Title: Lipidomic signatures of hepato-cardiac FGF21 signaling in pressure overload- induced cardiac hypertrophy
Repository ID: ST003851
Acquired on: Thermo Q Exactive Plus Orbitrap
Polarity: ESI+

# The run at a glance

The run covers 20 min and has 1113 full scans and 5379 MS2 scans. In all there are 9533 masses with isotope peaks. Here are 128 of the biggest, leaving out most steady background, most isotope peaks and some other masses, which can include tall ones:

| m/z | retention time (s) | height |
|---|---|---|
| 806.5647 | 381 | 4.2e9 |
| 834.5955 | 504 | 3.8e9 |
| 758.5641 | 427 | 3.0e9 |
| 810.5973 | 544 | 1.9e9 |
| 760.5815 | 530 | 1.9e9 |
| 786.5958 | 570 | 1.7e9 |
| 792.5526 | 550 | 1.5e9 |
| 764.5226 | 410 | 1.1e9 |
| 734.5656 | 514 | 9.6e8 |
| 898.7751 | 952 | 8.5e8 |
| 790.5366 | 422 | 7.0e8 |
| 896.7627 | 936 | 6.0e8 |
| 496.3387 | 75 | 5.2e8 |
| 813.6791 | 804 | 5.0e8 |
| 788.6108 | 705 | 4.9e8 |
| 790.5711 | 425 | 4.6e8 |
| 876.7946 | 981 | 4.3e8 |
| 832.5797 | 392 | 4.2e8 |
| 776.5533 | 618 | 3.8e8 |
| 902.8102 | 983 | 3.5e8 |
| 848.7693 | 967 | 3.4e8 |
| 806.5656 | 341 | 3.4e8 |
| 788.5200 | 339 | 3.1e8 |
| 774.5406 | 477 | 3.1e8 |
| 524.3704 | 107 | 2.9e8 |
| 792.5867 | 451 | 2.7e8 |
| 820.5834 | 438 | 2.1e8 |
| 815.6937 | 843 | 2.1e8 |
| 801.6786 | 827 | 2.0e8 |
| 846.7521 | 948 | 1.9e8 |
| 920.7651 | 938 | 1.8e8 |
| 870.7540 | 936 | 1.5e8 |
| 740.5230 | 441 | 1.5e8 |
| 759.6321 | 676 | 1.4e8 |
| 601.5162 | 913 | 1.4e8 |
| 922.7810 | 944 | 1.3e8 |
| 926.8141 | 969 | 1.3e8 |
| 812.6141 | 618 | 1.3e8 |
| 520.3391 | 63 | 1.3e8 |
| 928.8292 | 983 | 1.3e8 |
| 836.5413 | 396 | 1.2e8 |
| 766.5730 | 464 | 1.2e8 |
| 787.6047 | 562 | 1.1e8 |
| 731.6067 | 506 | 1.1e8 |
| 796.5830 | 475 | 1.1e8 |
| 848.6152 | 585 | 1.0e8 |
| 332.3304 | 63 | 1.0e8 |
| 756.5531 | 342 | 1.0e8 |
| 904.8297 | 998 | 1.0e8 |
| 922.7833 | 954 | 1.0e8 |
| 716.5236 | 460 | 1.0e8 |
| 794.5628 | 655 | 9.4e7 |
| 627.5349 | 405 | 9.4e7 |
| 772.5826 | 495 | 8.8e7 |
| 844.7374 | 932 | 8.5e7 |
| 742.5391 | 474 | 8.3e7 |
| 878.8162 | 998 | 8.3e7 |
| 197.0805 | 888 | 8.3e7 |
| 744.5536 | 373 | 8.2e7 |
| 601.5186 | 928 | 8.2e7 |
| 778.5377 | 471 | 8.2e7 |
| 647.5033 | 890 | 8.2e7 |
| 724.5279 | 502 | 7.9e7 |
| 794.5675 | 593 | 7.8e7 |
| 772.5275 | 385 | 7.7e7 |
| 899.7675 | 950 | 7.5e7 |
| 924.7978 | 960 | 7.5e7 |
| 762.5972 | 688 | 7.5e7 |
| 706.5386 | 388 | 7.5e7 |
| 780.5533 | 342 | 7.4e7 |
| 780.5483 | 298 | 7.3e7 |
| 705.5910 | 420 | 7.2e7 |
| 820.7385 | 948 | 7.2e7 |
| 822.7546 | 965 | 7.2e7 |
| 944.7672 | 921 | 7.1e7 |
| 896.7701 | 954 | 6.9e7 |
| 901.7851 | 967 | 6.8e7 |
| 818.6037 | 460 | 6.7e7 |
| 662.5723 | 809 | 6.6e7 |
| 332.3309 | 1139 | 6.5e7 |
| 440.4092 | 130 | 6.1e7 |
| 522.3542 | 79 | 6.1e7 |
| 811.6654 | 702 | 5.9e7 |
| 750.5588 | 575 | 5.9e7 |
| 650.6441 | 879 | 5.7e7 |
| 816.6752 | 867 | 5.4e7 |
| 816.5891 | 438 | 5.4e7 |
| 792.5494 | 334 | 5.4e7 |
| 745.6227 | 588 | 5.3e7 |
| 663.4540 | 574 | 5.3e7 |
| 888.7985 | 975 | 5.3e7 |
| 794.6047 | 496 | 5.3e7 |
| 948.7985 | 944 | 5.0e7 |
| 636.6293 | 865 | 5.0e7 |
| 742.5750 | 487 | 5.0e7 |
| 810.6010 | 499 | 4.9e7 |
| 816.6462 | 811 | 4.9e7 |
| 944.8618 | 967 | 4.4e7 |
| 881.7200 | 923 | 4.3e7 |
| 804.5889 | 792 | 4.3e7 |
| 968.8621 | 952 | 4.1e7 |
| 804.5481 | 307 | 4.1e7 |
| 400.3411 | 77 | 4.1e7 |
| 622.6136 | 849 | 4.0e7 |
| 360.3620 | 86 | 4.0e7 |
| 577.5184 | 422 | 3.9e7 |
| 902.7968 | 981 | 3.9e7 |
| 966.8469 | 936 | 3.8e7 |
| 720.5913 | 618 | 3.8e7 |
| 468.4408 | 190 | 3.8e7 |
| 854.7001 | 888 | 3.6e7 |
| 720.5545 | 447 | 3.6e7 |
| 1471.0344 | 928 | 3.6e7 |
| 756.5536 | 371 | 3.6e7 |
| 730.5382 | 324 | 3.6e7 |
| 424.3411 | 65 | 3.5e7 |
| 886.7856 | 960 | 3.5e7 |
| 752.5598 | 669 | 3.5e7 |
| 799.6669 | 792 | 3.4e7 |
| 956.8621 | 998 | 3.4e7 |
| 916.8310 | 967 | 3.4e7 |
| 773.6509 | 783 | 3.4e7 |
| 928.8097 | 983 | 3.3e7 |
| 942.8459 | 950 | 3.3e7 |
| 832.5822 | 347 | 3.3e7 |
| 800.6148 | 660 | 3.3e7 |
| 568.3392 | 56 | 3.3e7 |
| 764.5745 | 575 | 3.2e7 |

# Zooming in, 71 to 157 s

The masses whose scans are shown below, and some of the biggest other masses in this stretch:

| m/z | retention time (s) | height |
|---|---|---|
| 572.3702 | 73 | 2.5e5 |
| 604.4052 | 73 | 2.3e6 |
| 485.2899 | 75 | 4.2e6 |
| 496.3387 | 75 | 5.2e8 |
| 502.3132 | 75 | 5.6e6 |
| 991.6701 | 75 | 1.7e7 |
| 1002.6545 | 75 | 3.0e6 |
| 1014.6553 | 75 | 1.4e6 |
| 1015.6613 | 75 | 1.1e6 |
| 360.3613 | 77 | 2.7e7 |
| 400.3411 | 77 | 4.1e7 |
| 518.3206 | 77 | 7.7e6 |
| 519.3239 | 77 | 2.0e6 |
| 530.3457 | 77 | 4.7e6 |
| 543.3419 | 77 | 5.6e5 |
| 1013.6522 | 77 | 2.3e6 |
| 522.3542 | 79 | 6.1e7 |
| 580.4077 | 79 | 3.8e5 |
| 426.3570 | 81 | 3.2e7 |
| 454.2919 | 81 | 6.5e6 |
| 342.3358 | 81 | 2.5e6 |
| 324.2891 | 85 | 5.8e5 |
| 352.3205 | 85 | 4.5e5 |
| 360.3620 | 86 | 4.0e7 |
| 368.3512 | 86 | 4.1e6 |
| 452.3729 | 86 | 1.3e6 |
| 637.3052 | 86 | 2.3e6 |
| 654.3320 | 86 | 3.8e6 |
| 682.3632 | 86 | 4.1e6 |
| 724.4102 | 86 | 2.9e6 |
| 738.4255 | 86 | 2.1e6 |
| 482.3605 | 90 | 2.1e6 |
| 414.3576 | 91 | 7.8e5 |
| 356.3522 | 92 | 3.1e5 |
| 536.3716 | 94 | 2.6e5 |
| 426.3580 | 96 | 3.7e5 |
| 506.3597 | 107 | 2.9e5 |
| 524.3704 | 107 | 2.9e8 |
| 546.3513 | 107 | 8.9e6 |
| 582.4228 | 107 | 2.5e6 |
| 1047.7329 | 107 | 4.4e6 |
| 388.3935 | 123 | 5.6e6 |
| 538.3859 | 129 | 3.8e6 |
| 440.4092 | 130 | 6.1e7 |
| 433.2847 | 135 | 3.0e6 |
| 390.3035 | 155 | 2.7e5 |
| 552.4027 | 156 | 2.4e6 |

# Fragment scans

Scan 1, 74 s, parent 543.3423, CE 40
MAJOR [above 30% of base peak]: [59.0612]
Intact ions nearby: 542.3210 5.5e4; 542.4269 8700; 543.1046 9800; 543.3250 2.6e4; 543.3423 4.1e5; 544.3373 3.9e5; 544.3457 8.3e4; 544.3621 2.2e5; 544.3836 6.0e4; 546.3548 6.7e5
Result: The ion is C31H47N2O6+. This ion alone may not settle the call.
Peak formulas, by exact mass:
  59.0612 C2H7N2+

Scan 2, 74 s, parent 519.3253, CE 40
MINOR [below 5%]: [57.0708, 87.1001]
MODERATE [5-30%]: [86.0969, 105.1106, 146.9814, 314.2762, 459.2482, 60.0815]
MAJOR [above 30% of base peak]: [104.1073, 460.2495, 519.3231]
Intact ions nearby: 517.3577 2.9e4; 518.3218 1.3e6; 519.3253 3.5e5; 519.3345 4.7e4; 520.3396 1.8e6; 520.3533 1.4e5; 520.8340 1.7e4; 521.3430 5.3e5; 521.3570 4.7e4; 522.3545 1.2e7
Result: Tentatively the lipid LPC 16:0 (C24H50NO7P, [M+Na]+). What was isolated is the M+1 isotope of that ion.

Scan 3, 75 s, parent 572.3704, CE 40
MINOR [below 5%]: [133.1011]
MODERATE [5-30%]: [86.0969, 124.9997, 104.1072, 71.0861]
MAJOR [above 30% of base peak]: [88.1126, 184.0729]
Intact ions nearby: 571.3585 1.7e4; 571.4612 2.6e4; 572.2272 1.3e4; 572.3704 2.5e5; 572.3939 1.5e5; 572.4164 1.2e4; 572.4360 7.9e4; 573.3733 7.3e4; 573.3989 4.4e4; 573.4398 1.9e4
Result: The ion is C30H55NO7P+.
Peak formulas, by exact mass:
  133.1011 C10H13+
  124.9997 C2H6O4P+
  104.1072 C5H14NO+
  88.1126 C5H14N+
  86.0969 C5H12N+
  71.0861 C5H11+

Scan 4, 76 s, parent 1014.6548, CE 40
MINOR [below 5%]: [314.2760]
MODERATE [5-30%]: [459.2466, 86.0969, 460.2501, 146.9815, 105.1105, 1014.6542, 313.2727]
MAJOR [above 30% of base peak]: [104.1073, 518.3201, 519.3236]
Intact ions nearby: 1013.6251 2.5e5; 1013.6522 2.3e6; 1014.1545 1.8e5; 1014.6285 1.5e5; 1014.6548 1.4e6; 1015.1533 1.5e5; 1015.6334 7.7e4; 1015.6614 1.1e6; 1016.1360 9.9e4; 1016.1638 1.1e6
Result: The ion is C48H100N2NaO14P2+. What was isolated is the M+1 isotope of that ion.

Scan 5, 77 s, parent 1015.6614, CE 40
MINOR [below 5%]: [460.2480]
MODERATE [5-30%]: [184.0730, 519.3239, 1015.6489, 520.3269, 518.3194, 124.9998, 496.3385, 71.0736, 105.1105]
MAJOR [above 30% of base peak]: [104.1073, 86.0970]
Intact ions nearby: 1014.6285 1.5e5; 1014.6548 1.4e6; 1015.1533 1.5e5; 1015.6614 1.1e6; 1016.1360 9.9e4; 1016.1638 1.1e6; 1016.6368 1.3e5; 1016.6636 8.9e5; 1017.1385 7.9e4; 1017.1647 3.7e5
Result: Best ion formula, uncertain: C48H100N2NaO14P2+. What was isolated is the M+2 isotope of that ion.

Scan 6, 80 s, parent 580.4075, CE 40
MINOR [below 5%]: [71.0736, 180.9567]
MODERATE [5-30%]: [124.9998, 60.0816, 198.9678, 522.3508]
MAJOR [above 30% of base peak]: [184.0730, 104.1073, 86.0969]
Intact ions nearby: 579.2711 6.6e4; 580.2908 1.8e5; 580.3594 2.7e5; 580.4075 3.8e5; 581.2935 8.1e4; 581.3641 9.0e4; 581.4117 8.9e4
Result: Best ion formula, uncertain: C28H59N3O7P+. The spectrum may be mixed.
Peak formulas, by exact mass:
  124.9998 C2H6O4P+
  104.1073 C5H14NO+
  86.0969 C5H12N+
  60.0816 C3H10N+

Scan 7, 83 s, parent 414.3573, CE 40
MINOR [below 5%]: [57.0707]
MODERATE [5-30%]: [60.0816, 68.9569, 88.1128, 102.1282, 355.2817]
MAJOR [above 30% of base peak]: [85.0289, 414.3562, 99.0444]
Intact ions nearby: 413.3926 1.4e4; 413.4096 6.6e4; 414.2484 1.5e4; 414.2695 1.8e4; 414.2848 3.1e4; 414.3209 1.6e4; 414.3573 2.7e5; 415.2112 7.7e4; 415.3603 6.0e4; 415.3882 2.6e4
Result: The ion is C24H48NO4+.
Peak formulas, by exact mass:
  414.3562 C24H48NO4+ (precursor)
  102.1282 C6H16N+
  99.0444 C5H7O2+
  88.1128 C5H14N+
  85.0289 C4H5O2+
  60.0816 C3H10N+
  57.0707 C4H9+

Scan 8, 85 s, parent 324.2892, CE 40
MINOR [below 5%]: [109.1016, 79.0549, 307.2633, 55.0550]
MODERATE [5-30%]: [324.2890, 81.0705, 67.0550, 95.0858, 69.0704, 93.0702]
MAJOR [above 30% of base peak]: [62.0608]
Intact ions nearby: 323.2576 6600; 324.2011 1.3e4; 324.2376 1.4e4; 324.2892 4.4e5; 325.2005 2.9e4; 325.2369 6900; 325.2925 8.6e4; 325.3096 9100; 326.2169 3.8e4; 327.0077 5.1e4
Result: Lipid NAE 18:2 (C20H37NO2, [M+H]+); chains and positions are not fixed.
Peak formulas, by exact mass:
  324.2890 C20H38NO2+ (precursor)
  307.2633 C20H35O2+
  109.1016 C8H13+
  95.0858 C7H11+
  93.0702 C7H9+
  81.0705 C6H9+
  79.0549 C6H7+
  69.0704 C5H9+
  67.0550 C5H7+
  62.0608 C2H8NO+
  55.0550 C4H7+

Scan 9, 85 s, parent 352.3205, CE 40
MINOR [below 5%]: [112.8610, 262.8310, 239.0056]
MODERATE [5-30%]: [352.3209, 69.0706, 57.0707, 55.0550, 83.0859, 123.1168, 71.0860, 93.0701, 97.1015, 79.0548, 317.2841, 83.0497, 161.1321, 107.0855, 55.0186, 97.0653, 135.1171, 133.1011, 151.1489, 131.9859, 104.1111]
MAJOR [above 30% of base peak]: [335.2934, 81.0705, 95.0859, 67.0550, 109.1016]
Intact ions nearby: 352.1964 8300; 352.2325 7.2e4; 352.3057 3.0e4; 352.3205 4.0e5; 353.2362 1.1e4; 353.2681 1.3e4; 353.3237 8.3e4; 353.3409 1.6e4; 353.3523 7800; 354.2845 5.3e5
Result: Likely formula C22H38O2 ([M+NH4]+, ion C22H42NO2+).
Peak formulas, by exact mass:
  352.3209 C22H42NO2+ (precursor)
  335.2934 C22H39O2+
  317.2841 C22H37O+
  161.1321 C12H17+
  151.1489 C11H19+
  135.1171 C10H15+
  133.1011 C10H13+
  123.1168 C9H15+
  109.1016 C8H13+
  107.0855 C8H11+
  97.1015 C7H13+
  97.0653 C6H9O+
  95.0859 C7H11+
  93.0701 C7H9+
  83.0859 C6H11+
  83.0497 C5H7O+
  81.0705 C6H9+
  79.0548 C6H7+
  71.0860 C5H11+
  69.0706 C5H9+
  67.0550 C5H7+
  57.0707 C4H9+
  55.0550 C4H7+
  55.0186 C3H3O+

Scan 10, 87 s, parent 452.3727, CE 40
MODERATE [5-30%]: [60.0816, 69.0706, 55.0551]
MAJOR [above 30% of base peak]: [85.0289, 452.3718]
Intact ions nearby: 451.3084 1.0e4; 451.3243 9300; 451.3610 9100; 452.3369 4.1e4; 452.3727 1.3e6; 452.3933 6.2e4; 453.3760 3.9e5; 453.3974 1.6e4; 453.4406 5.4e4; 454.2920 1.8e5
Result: The ion is C27H50NO4+.
Peak formulas, by exact mass:
  452.3718 C27H50NO4+ (precursor)
  85.0289 C4H5O2+
  69.0706 C5H9+
  60.0816 C3H10N+
  55.0551 C4H7+

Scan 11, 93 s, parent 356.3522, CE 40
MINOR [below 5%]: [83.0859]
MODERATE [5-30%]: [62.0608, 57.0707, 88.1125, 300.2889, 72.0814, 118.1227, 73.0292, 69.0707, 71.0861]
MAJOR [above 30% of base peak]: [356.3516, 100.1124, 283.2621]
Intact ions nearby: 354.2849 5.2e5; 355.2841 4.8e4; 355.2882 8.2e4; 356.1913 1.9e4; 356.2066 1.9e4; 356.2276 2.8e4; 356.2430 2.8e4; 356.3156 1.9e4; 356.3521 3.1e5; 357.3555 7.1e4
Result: Likely formula C22H45NO2 ([M+H]+, ion C22H46NO2+). Class: Fatty Acyls.
Peak formulas, by exact mass:
  356.3516 C22H46NO2+ (precursor)
  300.2889 C18H38NO2+
  118.1227 C6H16NO+
  100.1124 C6H14N+
  88.1125 C5H14N+
  83.0859 C6H11+
  73.0292 C3H5O2+
  72.0814 C4H10N+
  71.0861 C5H11+
  69.0707 C5H9+
  62.0608 C2H8NO+
  57.0707 C4H9+

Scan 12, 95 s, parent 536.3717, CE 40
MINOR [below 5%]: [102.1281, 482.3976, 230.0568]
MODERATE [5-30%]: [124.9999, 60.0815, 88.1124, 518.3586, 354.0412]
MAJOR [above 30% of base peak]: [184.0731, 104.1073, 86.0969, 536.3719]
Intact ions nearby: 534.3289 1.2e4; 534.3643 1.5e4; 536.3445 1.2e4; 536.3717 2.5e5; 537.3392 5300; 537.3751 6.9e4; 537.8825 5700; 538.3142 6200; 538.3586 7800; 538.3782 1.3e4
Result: LPC 19:1, C27H54NO7P, [M+H]+; lysophosphatidylcholine by its class-specific fragments. Double-bond position and branching are not determined.
Peak formulas, by exact mass:
  536.3719 C27H55NO7P+ (precursor)
  124.9999 C2H6O4P+
  104.1073 C5H14NO+
  102.1281 C6H16N+
  88.1124 C5H14N+
  86.0969 C5H12N+
  60.0815 C3H10N+

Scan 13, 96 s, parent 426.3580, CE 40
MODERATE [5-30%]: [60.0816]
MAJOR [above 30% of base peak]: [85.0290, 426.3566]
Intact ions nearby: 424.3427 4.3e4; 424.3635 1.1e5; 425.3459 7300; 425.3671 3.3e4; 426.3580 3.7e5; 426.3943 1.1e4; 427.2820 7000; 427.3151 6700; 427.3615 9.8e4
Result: CAR 18:1, C25H47NO4, [M+H]+; acylcarnitine by its class-specific fragments. The chain is known only by its carbons and double bonds.
Peak formulas, by exact mass:
  426.3566 C25H48NO4+ (precursor)
  85.0290 C4H5O2+
  60.0816 C3H10N+

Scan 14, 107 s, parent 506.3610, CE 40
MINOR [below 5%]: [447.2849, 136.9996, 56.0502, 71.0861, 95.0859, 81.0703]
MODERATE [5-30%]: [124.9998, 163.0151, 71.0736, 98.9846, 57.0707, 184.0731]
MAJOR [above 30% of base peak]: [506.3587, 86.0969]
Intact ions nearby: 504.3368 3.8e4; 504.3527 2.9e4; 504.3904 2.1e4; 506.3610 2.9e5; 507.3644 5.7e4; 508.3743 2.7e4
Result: The ion is C26H53NO6P+.
Peak formulas, by exact mass:
  506.3587 C26H53NO6P+ (precursor)
  163.0151 C5H8O4P+
  136.9996 C3H6O4P+
  124.9998 C2H6O4P+
  98.9846 H4O4P+
  95.0859 C7H11+
  86.0969 C5H12N+
  81.0703 C6H9+
  71.0861 C5H11+
  57.0707 C4H9+
  56.0502 C3H6N+

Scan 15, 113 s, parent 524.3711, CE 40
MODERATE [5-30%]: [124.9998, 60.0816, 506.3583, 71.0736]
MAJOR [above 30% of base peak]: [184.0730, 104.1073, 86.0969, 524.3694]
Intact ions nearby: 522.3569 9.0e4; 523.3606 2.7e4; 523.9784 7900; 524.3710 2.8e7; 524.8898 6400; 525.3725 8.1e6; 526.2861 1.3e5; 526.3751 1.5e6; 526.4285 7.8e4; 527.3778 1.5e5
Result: Lipid: LPC 18:0 (C26H54NO7P, [M+H]+). The spectrum gives chain length, not branching or attachment site.
Peak formulas, by exact mass:
  524.3694 C26H55NO7P+ (precursor)
  124.9998 C2H6O4P+
  104.1073 C5H14NO+
  86.0969 C5H12N+
  60.0816 C3H10N+

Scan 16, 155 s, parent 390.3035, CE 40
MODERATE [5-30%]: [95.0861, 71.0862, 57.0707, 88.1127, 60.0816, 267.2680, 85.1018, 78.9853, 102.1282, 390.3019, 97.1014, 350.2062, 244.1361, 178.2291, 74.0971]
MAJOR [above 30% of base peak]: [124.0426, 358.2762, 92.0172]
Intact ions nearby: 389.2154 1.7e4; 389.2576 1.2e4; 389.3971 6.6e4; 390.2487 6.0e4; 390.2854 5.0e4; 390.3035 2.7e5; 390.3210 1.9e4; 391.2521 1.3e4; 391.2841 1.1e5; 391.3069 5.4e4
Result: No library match. No confident formula. Small ions: 102.1282 C6H16N+, 97.1014 C7H13+, 95.0861 C7H11+, 88.1127 C5H14N+, 85.1018 C6H13+, 74.0971 C4H12N+, 71.0862 C5H11+, 60.0816 C3H10N+, 57.0707 C4H9+.

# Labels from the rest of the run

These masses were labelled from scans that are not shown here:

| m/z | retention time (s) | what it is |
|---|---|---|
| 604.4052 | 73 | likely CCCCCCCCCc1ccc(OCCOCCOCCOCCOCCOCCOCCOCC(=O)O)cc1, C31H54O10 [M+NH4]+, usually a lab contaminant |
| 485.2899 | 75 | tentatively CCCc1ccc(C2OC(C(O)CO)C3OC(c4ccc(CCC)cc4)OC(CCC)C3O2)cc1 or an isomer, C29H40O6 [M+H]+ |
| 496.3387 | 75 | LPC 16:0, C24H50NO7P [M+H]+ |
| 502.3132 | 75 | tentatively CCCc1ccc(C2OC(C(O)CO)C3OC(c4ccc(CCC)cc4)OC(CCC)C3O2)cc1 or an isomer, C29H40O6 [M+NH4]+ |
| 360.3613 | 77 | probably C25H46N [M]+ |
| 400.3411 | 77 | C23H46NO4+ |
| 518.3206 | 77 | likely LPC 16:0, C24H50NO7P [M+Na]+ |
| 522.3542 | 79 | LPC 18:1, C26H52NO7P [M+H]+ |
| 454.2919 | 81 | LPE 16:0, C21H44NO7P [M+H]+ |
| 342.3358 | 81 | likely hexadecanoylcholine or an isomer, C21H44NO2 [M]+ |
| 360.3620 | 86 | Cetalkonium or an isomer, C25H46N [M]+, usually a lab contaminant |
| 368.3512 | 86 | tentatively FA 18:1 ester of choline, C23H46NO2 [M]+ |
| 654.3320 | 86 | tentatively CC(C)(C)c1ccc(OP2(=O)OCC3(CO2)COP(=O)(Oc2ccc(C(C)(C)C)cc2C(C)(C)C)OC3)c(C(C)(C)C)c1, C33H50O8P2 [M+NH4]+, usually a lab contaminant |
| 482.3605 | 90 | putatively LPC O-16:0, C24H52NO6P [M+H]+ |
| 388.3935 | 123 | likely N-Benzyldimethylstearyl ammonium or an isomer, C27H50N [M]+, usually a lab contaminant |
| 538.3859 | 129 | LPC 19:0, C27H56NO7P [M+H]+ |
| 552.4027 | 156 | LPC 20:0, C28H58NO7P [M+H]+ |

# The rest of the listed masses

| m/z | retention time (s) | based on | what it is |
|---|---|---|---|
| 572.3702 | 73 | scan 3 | C30H55NO7P+ |
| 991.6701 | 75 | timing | probably [2M+H]+ of the molecule that gives 496.3387 (LPC 16:0) |
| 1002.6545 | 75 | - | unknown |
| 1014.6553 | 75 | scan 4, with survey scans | probably an isotope peak of 1013.6522 |
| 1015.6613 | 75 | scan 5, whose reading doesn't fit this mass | unknown |
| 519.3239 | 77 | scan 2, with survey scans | probably an isotope peak of 518.3206 |
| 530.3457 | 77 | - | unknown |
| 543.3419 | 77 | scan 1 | probably C31H47N2O6+ |
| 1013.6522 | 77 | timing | probably [2M+Na]+ of the molecule that gives 518.3206 (likely LPC 16:0) |
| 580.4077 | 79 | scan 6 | tentatively C28H59N3O7P+ (the spectrum may be mixed) |
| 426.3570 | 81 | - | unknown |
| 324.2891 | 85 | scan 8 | NAE 18:2, C20H37NO2 [M+H]+ |
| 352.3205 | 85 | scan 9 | probably C22H38O2 [M+NH4]+ |
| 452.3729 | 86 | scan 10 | C27H50NO4+ |
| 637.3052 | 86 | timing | probably [M+H]+ of the molecule that gives 654.3320 (C33H50O8P2), usually a lab contaminant |
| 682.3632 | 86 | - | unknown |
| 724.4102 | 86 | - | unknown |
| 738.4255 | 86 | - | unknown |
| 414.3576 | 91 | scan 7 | C24H48NO4+ |
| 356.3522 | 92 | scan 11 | probably C22H45NO2 [M+H]+ |
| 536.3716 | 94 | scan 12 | LPC 19:1, C27H54NO7P [M+H]+ |
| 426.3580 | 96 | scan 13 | CAR 18:1, C25H47NO4 [M+H]+ |
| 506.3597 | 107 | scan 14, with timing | probably [M+H-H2O]+ of the molecule that gives 524.3704 (LPC 18:0) |
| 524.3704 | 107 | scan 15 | LPC 18:0, C26H54NO7P [M+H]+ |
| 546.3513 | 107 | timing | probably [M+Na]+ of the molecule that gives 524.3704 (LPC 18:0) |
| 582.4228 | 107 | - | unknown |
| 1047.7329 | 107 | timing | probably [2M+H]+ of the molecule that gives 524.3704 (LPC 18:0) |
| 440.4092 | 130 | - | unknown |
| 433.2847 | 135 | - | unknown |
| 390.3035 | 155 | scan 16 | unknown |

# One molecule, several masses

- At 75 s, 2 masses probably come from one molecule, LPC 16:0 (C24H50NO7P): 496.3387 [M+H]+ and 991.6701 [2M+H]+.
- At 77 s, 2 masses probably come from one molecule, likely LPC 16:0 (C24H50NO7P): 518.3206 [M+Na]+ and 1013.6522 [2M+Na]+.
- At 86 s, 2 masses probably come from one molecule, tentatively CC(C)(C)c1ccc(OP2(=O)OCC3(CO2)COP(=O)(Oc2ccc(C(C)(C)C)cc2C(C)(C)C)OC3)c(C(C)(C)C)c1 (C33H50O8P2), usually a lab contaminant: 654.3320 [M+NH4]+ and 637.3052 [M+H]+.
- At 107 s, 4 masses probably come from one molecule, LPC 18:0 (C26H54NO7P): 524.3704 [M+H]+, 546.3513 [M+Na]+, 506.3597 [M+H-H2O]+ and 1047.7329 [2M+H]+.